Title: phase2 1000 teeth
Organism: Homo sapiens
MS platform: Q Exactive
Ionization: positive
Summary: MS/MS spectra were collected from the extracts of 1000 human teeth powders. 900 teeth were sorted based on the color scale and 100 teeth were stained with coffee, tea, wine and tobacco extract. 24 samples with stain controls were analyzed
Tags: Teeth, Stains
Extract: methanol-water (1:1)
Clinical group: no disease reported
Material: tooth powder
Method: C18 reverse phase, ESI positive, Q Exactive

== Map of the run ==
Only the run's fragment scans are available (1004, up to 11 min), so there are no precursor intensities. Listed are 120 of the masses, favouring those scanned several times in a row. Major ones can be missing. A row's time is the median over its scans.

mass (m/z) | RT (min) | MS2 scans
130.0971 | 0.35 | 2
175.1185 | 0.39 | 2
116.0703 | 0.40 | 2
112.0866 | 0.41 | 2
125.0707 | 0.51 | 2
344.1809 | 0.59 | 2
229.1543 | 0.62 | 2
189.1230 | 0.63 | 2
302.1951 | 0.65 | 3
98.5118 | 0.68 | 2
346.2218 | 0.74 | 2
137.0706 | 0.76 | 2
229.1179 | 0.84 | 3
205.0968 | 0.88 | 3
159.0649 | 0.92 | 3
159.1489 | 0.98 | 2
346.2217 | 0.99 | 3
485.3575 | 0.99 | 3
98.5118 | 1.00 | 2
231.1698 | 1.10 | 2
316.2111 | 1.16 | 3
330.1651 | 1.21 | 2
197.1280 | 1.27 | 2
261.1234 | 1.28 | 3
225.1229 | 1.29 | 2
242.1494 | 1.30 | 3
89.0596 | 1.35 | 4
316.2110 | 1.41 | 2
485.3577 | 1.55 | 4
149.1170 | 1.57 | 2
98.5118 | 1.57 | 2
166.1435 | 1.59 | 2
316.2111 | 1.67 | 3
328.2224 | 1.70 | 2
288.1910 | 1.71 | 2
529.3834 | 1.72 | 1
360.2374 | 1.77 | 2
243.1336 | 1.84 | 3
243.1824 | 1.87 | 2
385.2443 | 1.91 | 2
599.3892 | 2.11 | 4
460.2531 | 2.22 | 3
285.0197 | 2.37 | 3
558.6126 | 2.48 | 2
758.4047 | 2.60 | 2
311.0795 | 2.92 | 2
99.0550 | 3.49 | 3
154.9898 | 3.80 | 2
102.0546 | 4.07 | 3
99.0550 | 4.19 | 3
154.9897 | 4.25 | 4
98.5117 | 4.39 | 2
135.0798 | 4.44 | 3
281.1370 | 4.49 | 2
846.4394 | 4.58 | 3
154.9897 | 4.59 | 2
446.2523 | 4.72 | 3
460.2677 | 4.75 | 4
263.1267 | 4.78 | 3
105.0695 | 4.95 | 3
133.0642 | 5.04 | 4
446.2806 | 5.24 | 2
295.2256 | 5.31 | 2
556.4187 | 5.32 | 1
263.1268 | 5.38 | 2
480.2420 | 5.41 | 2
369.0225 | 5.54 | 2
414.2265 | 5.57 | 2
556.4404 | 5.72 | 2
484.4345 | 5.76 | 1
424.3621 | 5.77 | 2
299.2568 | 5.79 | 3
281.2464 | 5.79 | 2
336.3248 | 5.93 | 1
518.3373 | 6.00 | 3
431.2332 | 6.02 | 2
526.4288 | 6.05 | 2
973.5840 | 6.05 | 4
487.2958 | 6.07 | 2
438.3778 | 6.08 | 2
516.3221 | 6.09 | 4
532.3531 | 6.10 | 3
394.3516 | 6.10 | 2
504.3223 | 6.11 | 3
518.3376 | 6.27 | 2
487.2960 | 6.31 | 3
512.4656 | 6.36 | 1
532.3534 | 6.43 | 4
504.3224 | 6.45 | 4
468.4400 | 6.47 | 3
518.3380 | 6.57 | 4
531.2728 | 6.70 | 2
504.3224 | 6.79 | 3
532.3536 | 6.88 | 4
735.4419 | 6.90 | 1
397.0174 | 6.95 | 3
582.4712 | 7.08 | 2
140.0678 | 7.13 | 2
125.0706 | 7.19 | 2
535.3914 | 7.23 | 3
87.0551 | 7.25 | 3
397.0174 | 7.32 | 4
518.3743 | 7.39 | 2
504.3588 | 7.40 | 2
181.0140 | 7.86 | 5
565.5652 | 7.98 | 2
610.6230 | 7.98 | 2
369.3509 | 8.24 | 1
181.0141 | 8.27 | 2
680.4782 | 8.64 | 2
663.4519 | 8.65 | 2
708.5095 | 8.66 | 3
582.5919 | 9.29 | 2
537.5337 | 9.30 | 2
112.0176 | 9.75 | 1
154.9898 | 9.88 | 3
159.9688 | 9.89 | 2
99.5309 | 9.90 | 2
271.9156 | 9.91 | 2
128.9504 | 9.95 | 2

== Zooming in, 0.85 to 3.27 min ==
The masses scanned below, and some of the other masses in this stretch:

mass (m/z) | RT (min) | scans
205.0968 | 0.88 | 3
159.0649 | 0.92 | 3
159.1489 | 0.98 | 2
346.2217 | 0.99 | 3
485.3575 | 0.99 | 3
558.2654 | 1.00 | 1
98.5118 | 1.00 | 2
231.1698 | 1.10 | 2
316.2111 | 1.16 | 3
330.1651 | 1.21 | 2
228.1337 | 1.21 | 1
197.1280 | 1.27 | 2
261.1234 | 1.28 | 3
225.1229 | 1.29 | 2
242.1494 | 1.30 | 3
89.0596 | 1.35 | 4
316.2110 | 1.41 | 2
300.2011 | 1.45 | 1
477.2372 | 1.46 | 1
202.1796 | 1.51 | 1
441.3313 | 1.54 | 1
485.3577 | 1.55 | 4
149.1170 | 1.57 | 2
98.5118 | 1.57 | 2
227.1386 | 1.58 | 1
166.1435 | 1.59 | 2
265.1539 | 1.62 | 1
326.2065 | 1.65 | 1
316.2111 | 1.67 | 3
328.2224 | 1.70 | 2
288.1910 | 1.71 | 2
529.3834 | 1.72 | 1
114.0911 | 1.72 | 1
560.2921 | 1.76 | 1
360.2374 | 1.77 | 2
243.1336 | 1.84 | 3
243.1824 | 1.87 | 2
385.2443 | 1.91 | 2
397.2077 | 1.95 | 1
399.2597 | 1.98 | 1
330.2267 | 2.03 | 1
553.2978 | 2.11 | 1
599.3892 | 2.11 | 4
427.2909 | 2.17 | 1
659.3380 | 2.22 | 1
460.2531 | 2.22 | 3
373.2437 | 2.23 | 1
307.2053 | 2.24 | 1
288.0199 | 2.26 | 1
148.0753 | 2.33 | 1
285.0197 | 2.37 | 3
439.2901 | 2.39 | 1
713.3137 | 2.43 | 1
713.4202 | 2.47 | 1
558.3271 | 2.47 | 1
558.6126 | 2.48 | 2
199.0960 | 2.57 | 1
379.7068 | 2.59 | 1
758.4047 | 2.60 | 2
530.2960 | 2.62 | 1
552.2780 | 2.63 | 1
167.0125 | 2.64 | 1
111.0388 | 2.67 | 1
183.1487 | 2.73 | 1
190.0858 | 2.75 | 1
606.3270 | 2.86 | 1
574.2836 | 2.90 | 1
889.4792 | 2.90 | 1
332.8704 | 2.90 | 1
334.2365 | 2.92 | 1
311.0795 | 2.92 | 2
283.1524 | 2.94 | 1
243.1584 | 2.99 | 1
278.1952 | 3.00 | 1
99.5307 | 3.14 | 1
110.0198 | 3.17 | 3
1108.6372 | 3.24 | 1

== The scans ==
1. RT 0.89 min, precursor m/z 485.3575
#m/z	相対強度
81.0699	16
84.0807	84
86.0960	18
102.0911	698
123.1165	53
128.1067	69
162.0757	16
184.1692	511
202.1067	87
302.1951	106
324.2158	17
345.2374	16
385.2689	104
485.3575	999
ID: Likely formula C26H48N2O6 ([M+H]+, ion C26H49N2O6+).
Candidates for C26H48N2O6 [M+H]+, with the chance of each: 49% CC1(C)CC(OC(=O)CCC(=O)OC2CC(C)(C)N(CCO)C(C)(C)C2)CC(C)(C)N1CCO; 5% CCON1C(C)(C)CC(OC(=O)CCC(=O)OC2CC(C)(C)N(OCC)C(C)(C)C2)CC1(C)C; 46% not listed
Fragment ions: 84.0807 C5H10N+; 102.0911 C5H12NO+; 123.1165 C9H15+; 128.1067 C7H14NO+; 184.1692 C11H22NO+; 202.1067 C9H16NO4+; 302.1951 C15H28NO5+; 385.2689 C20H37N2O5+; 485.3575 precursor

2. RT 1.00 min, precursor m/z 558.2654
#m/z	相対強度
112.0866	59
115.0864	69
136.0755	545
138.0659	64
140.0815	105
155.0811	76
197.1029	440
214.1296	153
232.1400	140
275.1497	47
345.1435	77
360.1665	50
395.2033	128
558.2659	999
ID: Likely formula C26H35N7O7 ([M+H]+, ion C26H36N7O7+).
Candidates for C26H35N7O7 [M+H]+, with the chance of each: 13% N=C(N)NCCCC(NC(=O)CN)C(=O)NC(Cc1ccc(O)cc1)C(=O)NC(Cc1ccc(O)cc1)C(=O)O (in silico); 87% not listed
Fragment ions: 112.0866 C5H10N3+; 115.0864 C5H11N2O+; 136.0755 C8H10NO+; 138.0659 C6H8N3O+; 140.0815 C6H10N3O+; 155.0811 C7H11N2O2+; 197.1029 C8H13N4O2+; 214.1296 C8H16N5O2+; 232.1400 C8H18N5O3+; 275.1497 C14H19N4O2+; 345.1435 C18H21N2O5+; 360.1665 C17H22N5O4+; 395.2033 C17H27N6O5+; 558.2659 precursor

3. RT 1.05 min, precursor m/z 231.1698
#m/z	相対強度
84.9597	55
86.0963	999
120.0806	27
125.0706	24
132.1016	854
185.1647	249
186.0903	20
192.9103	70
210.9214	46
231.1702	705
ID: Likely formula C11H22N2O3 ([M+H]+, ion C11H23N2O3+). Likely class: Carboxylic acids and derivatives.
Candidates for C11H22N2O3 [M+H]+, with the chance of each: 6% Valylleucine, CC(C)CC(NC(=O)C(N)C(C)C)C(=O)O; 6% ValylIsoleucine, CCC(C)C(NC(=O)C(N)C(C)C)C(=O)O; 88% not listed
Fragment ions: 86.0963 C5H12N+; 132.1016 C6H14NO2+ loss of C5H9NO; 185.1647 C10H21N2O+ loss of CH2O2; 231.1702 precursor

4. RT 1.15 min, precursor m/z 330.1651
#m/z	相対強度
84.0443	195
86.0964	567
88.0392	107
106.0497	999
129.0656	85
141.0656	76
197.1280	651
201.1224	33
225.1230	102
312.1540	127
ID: Composition C14H24N3O6+; not identified further.
Candidates, with the chance of each: 12% Glu-Leu-Ser, CC(C)CC(NC(=O)C(N)CCC(=O)O)C(=O)NC(CO)C(=O)O as [M+H-H2O]+; 7% CC(C)CC(NC(=O)C1CCC(=O)N1)C(=O)NC(CO)C(=O)O as [M+H]+ (in silico); 4% Glu-Ile-Ser, CCC(C)C(NC(=O)C(N)CCC(=O)O)C(=O)NC(CO)C(=O)O as [M+H-H2O]+; 77% not listed
Fragment ions: 84.0443 C4H6NO+; 86.0964 C5H12N+; 88.0392 C3H6NO2+; 106.0497 C3H8NO3+; 129.0656 C5H9N2O2+; 141.0656 C6H9N2O2+; 197.1280 C10H17N2O2+; 225.1230 C11H17N2O3+; 312.1540 C14H22N3O5+ loss of H2O

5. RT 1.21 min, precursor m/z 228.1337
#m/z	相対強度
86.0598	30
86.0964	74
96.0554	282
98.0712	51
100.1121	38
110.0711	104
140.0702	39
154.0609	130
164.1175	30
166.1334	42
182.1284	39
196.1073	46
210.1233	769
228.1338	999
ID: Likely formula C10H17N3O3 ([M+H]+, ion C10H18N3O3+).
Fragment ions: 86.0964 C5H12N+; 96.0554 C4H6N3+; 98.0712 C4H8N3+; 100.1121 C6H14N+; 110.0711 C5H8N3+; 140.0702 C7H10NO2+ loss of C3H8N2O; 154.0609 C6H8N3O2+ loss of C4H10O; 166.1334 C9H16N3+ loss of CH2O3; 182.1284 C9H16N3O+ loss of CH2O2; 196.1073 C9H14N3O2+ loss of CH4O; 210.1233 C10H16N3O2+ loss of H2O; 228.1338 precursor

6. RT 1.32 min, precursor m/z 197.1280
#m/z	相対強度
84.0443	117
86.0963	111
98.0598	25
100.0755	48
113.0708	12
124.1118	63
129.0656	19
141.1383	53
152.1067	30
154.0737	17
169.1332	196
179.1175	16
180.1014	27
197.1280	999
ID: Composition C10H17N2O2+; not identified further.
Fragment ions: 84.0443 C4H6NO+; 86.0963 C5H12N+; 98.0598 C5H8NO+ loss of C5H9NO; 100.0755 C5H10NO+ loss of C5H7NO; 113.0708 C5H9N2O+ loss of C5H8O; 124.1118 C8H14N+ loss of C2H3NO2; 129.0656 C5H9N2O2+ loss of C5H8; 141.1383 C8H17N2+ loss of C2O2; 152.1067 C9H14NO+ loss of CH3NO; 169.1332 C9H17N2O+ loss of CO; 179.1175 C10H15N2O+ loss of H2O; 180.1014 C10H14NO2+ loss of NH3; 197.1280 precursor

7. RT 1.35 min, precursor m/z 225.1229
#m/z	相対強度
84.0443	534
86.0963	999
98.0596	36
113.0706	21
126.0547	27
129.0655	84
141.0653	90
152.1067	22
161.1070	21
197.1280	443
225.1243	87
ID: Composition C11H17N2O3+; not identified further.
Fragment ions: 84.0443 C4H6NO+; 86.0963 C5H12N+; 129.0655 C5H9N2O2+ loss of C6H8O; 141.0653 C6H9N2O2+ loss of C5H8O; 197.1280 C10H17N2O2+ loss of CO; 225.1243 precursor

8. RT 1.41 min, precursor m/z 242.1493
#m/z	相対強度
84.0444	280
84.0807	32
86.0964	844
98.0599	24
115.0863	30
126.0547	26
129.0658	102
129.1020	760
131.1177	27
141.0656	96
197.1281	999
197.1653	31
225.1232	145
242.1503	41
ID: Composition C11H20N3O3+; not identified further.
Fragment ions: 84.0444 C4H6NO+; 86.0964 C5H12N+; 129.0658 C5H9N2O2+; 129.1020 C6H13N2O+; 141.0656 C6H9N2O2+; 197.1281 C10H17N2O2+ loss of CH3NO; 225.1232 C11H17N2O3+ loss of NH3; 242.1503 precursor

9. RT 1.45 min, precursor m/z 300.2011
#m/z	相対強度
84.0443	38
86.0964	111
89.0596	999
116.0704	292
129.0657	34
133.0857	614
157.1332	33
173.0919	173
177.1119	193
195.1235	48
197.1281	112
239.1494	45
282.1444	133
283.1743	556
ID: Composition C12H30NO7+; not identified further.
Fragment ions: 89.0596 C4H9O2+; 133.0857 C6H13O3+; 239.1494 C10H23O6+ loss of C2H7NO; 283.1743 C12H27O7+ loss of NH3

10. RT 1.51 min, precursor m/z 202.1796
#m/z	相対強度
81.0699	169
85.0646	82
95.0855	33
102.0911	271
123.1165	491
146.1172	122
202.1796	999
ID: Tentative: 4-Hydroxy-1-(2-hydroxyethyl)-2,2,6,6-tetramethylpiperidine (C11H23NO2, [M+H]+), CC1(C)CC(O)CC(C)(C)N1CCO, or a close isomer.
Fragment ions: 81.0699 C6H9+; 85.0646 C5H9O+; 102.0911 C5H12NO+; 123.1165 C9H15+; 146.1172 C7H16NO2+ loss of C4H8; 202.1796 precursor

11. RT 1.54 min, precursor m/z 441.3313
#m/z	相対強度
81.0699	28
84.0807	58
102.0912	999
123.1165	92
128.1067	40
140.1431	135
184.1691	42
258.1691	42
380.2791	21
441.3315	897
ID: Composition C24H45N2O5+; not identified further. Likely class: Piperidines.
Fragment ions: 84.0807 C5H10N+; 102.0912 C5H12NO+; 123.1165 C9H15+; 140.1431 C9H18N+; 184.1691 C11H22NO+; 258.1691 C13H24NO4+; 441.3315 precursor

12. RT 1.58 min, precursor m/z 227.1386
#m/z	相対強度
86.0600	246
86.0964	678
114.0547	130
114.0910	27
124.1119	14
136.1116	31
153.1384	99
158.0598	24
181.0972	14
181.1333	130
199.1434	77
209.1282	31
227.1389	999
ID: Likely formula C11H18N2O3 ([M+H]+, ion C11H19N2O3+). Likely class: Carboxylic acids and derivatives.
Candidates for C11H18N2O3 [M+H]+, with the chance of each: 27% CC(C)CC1NC(=O)C2C(O)CCN2C1=O; 12% cyclo(L-Leu-L-4-Hyp), CC(C)CC1NC(=O)C2CC(O)CN2C1=O; 9% cyclo(2-Hydroxy-Pro-Leu), CC(C)CC1NC(=O)C2(O)CCCN2C1=O; 6% CCC(C)C1NC(=O)C2C(O)CCN2C1=O; 6% CC(C)CC1N=C(O)C2CCC(O)N2C1=O; 40% not listed
Fragment ions: 86.0600 C4H8NO+; 86.0964 C5H12N+; 114.0547 C5H8NO2+; 136.1116 C9H14N+ loss of C2H5NO3; 153.1384 C9H17N2+ loss of C2H2O3; 181.1333 C10H17N2O+ loss of CH2O2; 199.1434 C10H19N2O2+ loss of CO; 209.1282 C11H17N2O2+ loss of H2O; 227.1389 precursor

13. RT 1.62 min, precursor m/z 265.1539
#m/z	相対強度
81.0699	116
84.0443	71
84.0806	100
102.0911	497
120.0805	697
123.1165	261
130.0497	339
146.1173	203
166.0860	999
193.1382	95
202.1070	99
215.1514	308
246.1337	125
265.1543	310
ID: Composition C14H21N2O3+; not identified further.
Fragment ions: 81.0699 C6H9+; 84.0443 C4H6NO+; 84.0806 C5H10N+; 102.0911 C5H12NO+; 120.0805 C8H10N+; 123.1165 C9H15+; 130.0497 C5H8NO3+; 146.1173 C7H16NO2+; 166.0860 C9H12NO2+ loss of C5H9NO; 265.1543 precursor

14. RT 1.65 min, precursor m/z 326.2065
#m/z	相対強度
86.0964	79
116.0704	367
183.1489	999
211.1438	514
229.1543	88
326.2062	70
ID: Likely formula C16H27N3O4 ([M+H]+, ion C16H28N3O4+).
Candidates for C16H27N3O4 [M+H]+, with the chance of each: 47% Pro-Ile-Pro, CCC(C)C(NC(=O)C1CCCN1)C(=O)N1CCCC1C(=O)O; 14% Pro-Leu-Pro, CC(C)CC(NC(=O)C1CCCN1)C(=O)N1CCCC1C(=O)O; 39% not listed
Fragment ions: 86.0964 C5H12N+; 116.0704 C5H10NO2+; 183.1489 C10H19N2O+; 211.1438 C11H19N2O2+; 229.1543 C11H21N2O3+ loss of C5H7NO; 326.2062 precursor

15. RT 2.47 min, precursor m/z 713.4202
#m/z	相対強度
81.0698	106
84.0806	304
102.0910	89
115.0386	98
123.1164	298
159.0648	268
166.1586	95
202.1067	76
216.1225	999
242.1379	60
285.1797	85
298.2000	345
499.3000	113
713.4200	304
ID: Best ion formula, uncertain: C36H61N2O12+.
Fragment ions: 81.0698 C6H9+; 84.0806 C5H10N+; 102.0910 C5H12NO+; 115.0386 C5H7O3+; 123.1164 C9H15+; 159.0648 C7H11O4+; 166.1586 C11H20N+; 202.1067 C9H16NO4+; 216.1225 C10H18NO4+; 242.1379 C12H20NO4+; 285.1797 C14H25N2O4+; 298.2000 C16H28NO4+; 499.3000 C25H43N2O8+; 713.4200 precursor

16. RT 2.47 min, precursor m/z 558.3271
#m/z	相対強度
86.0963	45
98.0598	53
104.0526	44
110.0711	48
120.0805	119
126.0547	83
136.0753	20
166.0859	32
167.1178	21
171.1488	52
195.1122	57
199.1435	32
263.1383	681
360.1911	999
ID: Tentatively CC(C)C(N)C(=O)NC(C(=O)N1CCCC1C(=O)N1CCCC1C(=O)NC(Cc1ccccc1)C(=O)O)C(C)C or a related isomer (C29H43N5O6, [M+H]+).
Fragment ions: 86.0963 C5H12N+; 98.0598 C5H8NO+; 110.0711 C5H8N3+; 120.0805 C8H10N+; 126.0547 C6H8NO2+; 171.1488 C9H19N2O+; 195.1122 C10H15N2O2+; 263.1383 C14H19N2O3+; 360.1911 C19H26N3O4+

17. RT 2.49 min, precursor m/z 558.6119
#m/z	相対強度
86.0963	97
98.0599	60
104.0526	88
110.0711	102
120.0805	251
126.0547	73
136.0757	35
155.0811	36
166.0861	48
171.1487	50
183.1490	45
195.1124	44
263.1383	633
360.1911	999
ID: Low-mass fragments fit 171.1487 C9H19N2O+, 126.0547 C6H8NO2+, 120.0805 C8H10N+, 110.0711 C5H8N3+, 98.0599 C5H8NO+, 86.0963 C5H12N+. Commonly read as 120.0805 (phenylalanine immonium), though other structures fit. No confident formula. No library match.

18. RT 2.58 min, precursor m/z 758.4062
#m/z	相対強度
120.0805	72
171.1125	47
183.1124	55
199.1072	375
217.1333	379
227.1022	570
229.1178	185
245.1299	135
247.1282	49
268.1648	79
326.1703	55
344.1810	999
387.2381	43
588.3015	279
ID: Likely formula C37H55N7O10 ([M+H]+, ion C37H56N7O10+).
Candidates for C37H55N7O10 [M+H]+, with the chance of each: 15% CC(NC(=O)C(N)C(C)C)C(=O)N1CCCC1C(=O)NC(Cc1ccccc1)C(=O)N1CCCC1C(=O)NC(CCC(=O)O)C(=O)NC(C(=O)O)C(C)C (in silico); 85% not listed
Fragment ions: 120.0805 C8H10N+; 171.1125 C8H15N2O2+; 183.1124 C9H15N2O2+; 199.1072 C9H15N2O3+; 217.1333 C13H17N2O+; 227.1022 C10H15N2O4+; 229.1178 C10H17N2O4+; 247.1282 C10H19N2O5+; 268.1648 C13H22N3O3+; 588.3015 C29H42N5O8+

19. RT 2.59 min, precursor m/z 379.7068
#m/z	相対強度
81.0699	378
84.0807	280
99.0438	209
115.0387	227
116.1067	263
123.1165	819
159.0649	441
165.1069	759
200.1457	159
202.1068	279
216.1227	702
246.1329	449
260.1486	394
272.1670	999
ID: Low-mass fragments fit 123.1165 C9H15+, 116.1067 C6H14NO+, 115.0387 C5H7O3+, 99.0438 C5H7O2+, 84.0807 C5H10N+, 81.0699 C6H9+. Commonly read as 84.0807 (lysine or pipecolate immonium), though other structures fit. No confident formula. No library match.

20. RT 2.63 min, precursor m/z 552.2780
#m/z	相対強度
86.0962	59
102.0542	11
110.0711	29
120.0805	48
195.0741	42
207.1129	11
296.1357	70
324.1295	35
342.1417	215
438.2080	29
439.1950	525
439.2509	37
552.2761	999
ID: Tentatively CC(C)CC(NC(=O)C1CCCN1C(=O)C(Cc1ccccc1)NC(=O)C1CCCN1C(=O)CN)C(=O)O or a related isomer (C27H39N5O6, [M+Na]+). Likely class: Polypeptides.
Fragment ions: 86.0962 C5H12N+; 110.0711 C5H8N3+; 120.0805 C8H10N+; 195.0741 C7H12N2NaO3+; 324.1295 C13H18N5O5+; 342.1417 C16H21N3NaO4+; 552.2761 precursor

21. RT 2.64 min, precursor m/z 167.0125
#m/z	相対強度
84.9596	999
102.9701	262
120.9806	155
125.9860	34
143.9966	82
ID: Likely inorganic or metal-containing ion.

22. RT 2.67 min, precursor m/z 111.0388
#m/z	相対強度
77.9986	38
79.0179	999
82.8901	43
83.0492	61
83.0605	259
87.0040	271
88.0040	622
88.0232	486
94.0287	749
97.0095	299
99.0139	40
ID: No confident formula. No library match.

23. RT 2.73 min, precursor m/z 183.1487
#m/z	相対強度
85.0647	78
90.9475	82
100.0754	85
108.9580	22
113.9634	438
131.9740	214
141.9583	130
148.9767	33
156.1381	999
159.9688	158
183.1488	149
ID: Likely formula C10H18N2O ([M+H]+, ion C10H19N2O+).
Fragment ions: 85.0647 C5H9O+ loss of C5H10N2; 100.0754 C5H10NO+ loss of C5H9N; 156.1381 C9H18NO+ loss of HCN; 183.1488 precursor

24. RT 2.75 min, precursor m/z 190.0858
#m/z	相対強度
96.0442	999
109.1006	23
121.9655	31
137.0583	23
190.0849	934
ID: Composition C11H12NO2+; not identified further.
Fragment ions: 96.0442 C5H6NO+ loss of C6H6O; 190.0849 precursor

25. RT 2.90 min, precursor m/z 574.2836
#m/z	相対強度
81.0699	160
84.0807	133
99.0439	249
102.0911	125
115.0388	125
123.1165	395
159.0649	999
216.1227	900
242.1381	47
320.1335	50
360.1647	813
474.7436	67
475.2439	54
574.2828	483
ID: Best ion formula, uncertain: C27H44NO12+.
Fragment ions: 81.0699 C6H9+; 84.0807 C5H10N+; 99.0439 C5H7O2+; 102.0911 C5H12NO+; 115.0388 C5H7O3+; 123.1165 C9H15+; 159.0649 C7H11O4+; 216.1227 C10H18NO4+; 242.1381 C12H20NO4+; 320.1335 C13H22NO8+; 360.1647 C16H26NO8+; 574.2828 precursor

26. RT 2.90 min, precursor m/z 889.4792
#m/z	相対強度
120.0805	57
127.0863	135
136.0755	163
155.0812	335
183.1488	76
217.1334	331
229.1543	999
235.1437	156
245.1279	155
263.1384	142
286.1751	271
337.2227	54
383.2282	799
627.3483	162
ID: Tentatively CCC(C)C(NC(=O)C1CCCN1C(=O)CNC(=O)C1CCCN1C(=O)C(Cc1ccccc1)NC(=O)C1CCCN1C(=O)C(Cc1ccc(O)cc1)NC(=O)C(N)C(C)C)C(=O)O or a related isomer (C46H64N8O10, [M+H]+).
Candidates for C46H64N8O10 [M+H]+, with the chance of each: 37% CCC(C)C(NC(=O)C1CCCN1C(=O)CNC(=O)C1CCCN1C(=O)C(Cc1ccccc1)NC(=O)C1CCCN1C(=O)C(Cc1ccc(O)cc1)NC(=O)C(N)C(C)C)C(=O)O; 3% CCC(C)C(NC(=O)C1CCCN1C(=O)CNC(=O)C1CCCN1C(=O)C(Cc1ccccc1)NC(=O)C1CCCN1C(=O)C(NC(=O)C(N)Cc1ccc(O)cc1)C(C)C)C(=O)O (in silico); 60% not listed
Fragment ions: 120.0805 C8H10N+; 127.0863 C6H11N2O+; 136.0755 C8H10NO+; 155.0812 C7H11N2O2+; 183.1488 C10H19N2O+; 217.1334 C13H17N2O+; 229.1543 C11H21N2O3+; 235.1437 C13H19N2O2+; 245.1279 C14H17N2O2+; 263.1384 C14H19N2O3+; 286.1751 C13H24N3O4+

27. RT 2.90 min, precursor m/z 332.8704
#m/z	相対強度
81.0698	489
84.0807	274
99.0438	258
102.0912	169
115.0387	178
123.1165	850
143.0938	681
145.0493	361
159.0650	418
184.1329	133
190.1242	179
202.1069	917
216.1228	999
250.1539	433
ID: Low-mass fragments fit 123.1165 C9H15+, 115.0387 C5H7O3+, 102.0912 C5H12NO+, 99.0438 C5H7O2+, 84.0807 C5H10N+, 81.0698 C6H9+. Commonly read as 84.0807 (lysine or pipecolate immonium), though other structures fit. No confident formula. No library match.

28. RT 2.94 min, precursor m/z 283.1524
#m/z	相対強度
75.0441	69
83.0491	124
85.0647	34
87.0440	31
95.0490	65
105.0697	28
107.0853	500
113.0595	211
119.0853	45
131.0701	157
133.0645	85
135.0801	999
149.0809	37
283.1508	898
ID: Formula candidates: C15H23O5+, score 0.71. Under C15H23O5+: fragments: 135.0801 C9H11O+, 133.0645 C9H9O+, 131.0701 C6H11O3+, 119.0853 C9H11+, 113.0595 C6H9O2+, 107.0853 C8H11+, 95.0490 C6H7O+, 83.0491 C5H7O+, 75.0441 C3H7O2+. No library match. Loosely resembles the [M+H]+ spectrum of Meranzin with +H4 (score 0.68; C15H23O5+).

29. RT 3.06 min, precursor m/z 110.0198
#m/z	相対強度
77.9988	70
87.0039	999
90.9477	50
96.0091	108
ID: Likely inorganic or metal-containing ion.

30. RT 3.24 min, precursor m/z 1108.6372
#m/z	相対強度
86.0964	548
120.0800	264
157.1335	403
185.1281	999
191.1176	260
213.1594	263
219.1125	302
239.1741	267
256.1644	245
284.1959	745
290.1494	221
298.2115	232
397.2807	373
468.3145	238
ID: Low-mass fragments fit 157.1335 C8H17N2O+, 120.0800 C8H10N+, 86.0964 C5H12N+. Commonly read as 120.0800 (phenylalanine immonium), 86.0964 (leucine or isoleucine immonium), though other structures fit. No confident formula. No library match.

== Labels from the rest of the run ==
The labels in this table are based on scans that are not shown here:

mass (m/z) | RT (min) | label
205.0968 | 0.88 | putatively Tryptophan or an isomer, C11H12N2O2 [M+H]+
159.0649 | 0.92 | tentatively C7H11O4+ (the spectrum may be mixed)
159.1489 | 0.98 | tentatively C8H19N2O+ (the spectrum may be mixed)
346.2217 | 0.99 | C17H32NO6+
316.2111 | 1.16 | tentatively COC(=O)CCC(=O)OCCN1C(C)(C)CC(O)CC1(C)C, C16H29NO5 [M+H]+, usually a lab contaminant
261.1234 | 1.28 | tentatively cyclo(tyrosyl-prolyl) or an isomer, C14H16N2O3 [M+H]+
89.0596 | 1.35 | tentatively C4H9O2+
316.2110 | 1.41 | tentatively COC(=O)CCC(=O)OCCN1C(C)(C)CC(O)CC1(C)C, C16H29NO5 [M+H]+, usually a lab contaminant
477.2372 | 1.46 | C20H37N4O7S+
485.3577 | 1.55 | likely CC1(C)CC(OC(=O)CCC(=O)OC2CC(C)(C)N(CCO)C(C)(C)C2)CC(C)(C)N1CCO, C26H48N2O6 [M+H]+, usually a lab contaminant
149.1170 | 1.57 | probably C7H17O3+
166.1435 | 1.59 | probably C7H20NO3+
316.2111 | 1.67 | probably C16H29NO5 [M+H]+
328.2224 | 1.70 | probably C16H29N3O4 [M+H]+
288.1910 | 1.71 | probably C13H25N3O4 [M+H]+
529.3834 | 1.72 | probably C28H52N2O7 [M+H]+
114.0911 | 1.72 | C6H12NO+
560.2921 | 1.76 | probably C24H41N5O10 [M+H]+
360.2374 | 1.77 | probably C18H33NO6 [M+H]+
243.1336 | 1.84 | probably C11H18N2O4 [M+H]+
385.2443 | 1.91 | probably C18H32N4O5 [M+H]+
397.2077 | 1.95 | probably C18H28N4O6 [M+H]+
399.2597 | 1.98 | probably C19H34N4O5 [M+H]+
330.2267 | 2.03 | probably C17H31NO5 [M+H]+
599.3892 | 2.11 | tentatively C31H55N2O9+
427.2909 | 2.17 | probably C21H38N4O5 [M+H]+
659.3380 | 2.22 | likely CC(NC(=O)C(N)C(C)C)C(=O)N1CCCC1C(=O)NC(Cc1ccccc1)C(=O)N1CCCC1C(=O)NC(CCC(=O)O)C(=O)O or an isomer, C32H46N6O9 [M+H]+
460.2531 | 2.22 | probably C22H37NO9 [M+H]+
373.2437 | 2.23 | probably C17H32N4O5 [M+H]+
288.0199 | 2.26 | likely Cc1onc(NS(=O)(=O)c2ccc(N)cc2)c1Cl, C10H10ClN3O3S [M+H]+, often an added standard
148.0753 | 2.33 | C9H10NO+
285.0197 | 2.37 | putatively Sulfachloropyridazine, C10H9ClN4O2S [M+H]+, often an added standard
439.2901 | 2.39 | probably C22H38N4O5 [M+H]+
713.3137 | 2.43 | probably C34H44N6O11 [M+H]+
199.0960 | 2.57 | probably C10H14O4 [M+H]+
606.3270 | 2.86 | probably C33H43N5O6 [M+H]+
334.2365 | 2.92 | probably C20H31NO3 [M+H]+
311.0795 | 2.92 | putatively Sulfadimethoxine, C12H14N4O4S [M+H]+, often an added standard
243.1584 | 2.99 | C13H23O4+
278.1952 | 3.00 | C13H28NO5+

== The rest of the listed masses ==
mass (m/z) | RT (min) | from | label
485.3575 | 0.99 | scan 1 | probably C26H48N2O6 [M+H]+
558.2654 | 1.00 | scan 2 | probably C26H35N7O7 [M+H]+
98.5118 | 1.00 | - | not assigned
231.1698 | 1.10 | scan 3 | probably C11H22N2O3 [M+H]+
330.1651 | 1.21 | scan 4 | C14H24N3O6+
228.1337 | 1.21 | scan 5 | probably C10H17N3O3 [M+H]+
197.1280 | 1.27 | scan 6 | C10H17N2O2+
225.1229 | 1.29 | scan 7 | C11H17N2O3+
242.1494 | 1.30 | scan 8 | C11H20N3O3+
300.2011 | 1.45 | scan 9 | C12H30NO7+
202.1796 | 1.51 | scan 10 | tentatively 4-Hydroxy-1-(2-hydroxyethyl)-2,2,6,6-tetramethylpiperidine or an isomer, C11H23NO2 [M+H]+, usually a lab contaminant
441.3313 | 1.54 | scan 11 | C24H45N2O5+
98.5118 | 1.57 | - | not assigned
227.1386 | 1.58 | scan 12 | probably C11H18N2O3 [M+H]+
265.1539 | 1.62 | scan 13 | C14H21N2O3+
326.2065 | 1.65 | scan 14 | probably C16H27N3O4 [M+H]+
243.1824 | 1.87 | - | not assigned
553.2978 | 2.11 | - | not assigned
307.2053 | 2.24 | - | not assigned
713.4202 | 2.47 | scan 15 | tentatively C36H61N2O12+
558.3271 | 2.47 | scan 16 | tentatively CC(C)C(N)C(=O)NC(C(=O)N1CCCC1C(=O)N1CCCC1C(=O)NC(Cc1ccccc1)C(=O)O)C(C)C or an isomer, C29H43N5O6 [M+H]+
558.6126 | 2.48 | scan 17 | not assigned
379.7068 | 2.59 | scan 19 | not assigned
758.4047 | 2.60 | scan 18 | probably C37H55N7O10 [M+H]+
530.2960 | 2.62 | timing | probably [M+H]+ of the molecule that gives 552.2780 (C27H39N5O6)
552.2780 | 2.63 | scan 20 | tentatively CC(C)CC(NC(=O)C1CCCN1C(=O)C(Cc1ccccc1)NC(=O)C1CCCN1C(=O)CN)C(=O)O or an isomer, C27H39N5O6 [M+Na]+
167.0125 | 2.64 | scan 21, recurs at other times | probably an inorganic or metal-containing ion (perhaps background, or a peak's tail)
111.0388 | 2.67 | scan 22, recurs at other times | not assigned (perhaps background, or a peak's tail)
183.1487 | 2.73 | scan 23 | probably C10H18N2O [M+H]+
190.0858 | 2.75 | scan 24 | C11H12NO2+
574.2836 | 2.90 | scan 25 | tentatively C27H44NO12+
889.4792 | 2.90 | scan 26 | tentatively CCC(C)C(NC(=O)C1CCCN1C(=O)CNC(=O)C1CCCN1C(=O)C(Cc1ccccc1)NC(=O)C1CCCN1C(=O)C(Cc1ccc(O)cc1)NC(=O)C(N)C(C)C)C(=O)O or an isomer, C46H64N8O10 [M+H]+
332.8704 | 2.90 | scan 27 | not assigned
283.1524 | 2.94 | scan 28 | not assigned
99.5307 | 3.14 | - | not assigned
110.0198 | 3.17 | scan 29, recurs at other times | probably an inorganic or metal-containing ion (perhaps background, or a peak's tail)
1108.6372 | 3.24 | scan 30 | not assigned

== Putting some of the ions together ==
- At 2.63 min, 2 masses probably come from one molecule, tentatively CC(C)CC(NC(=O)C1CCCN1C(=O)C(Cc1ccccc1)NC(=O)C1CCCN1C(=O)CN)C(=O)O or an isomer (C27H39N5O6): 552.2780 [M+Na]+ and 530.2960 [M+H]+.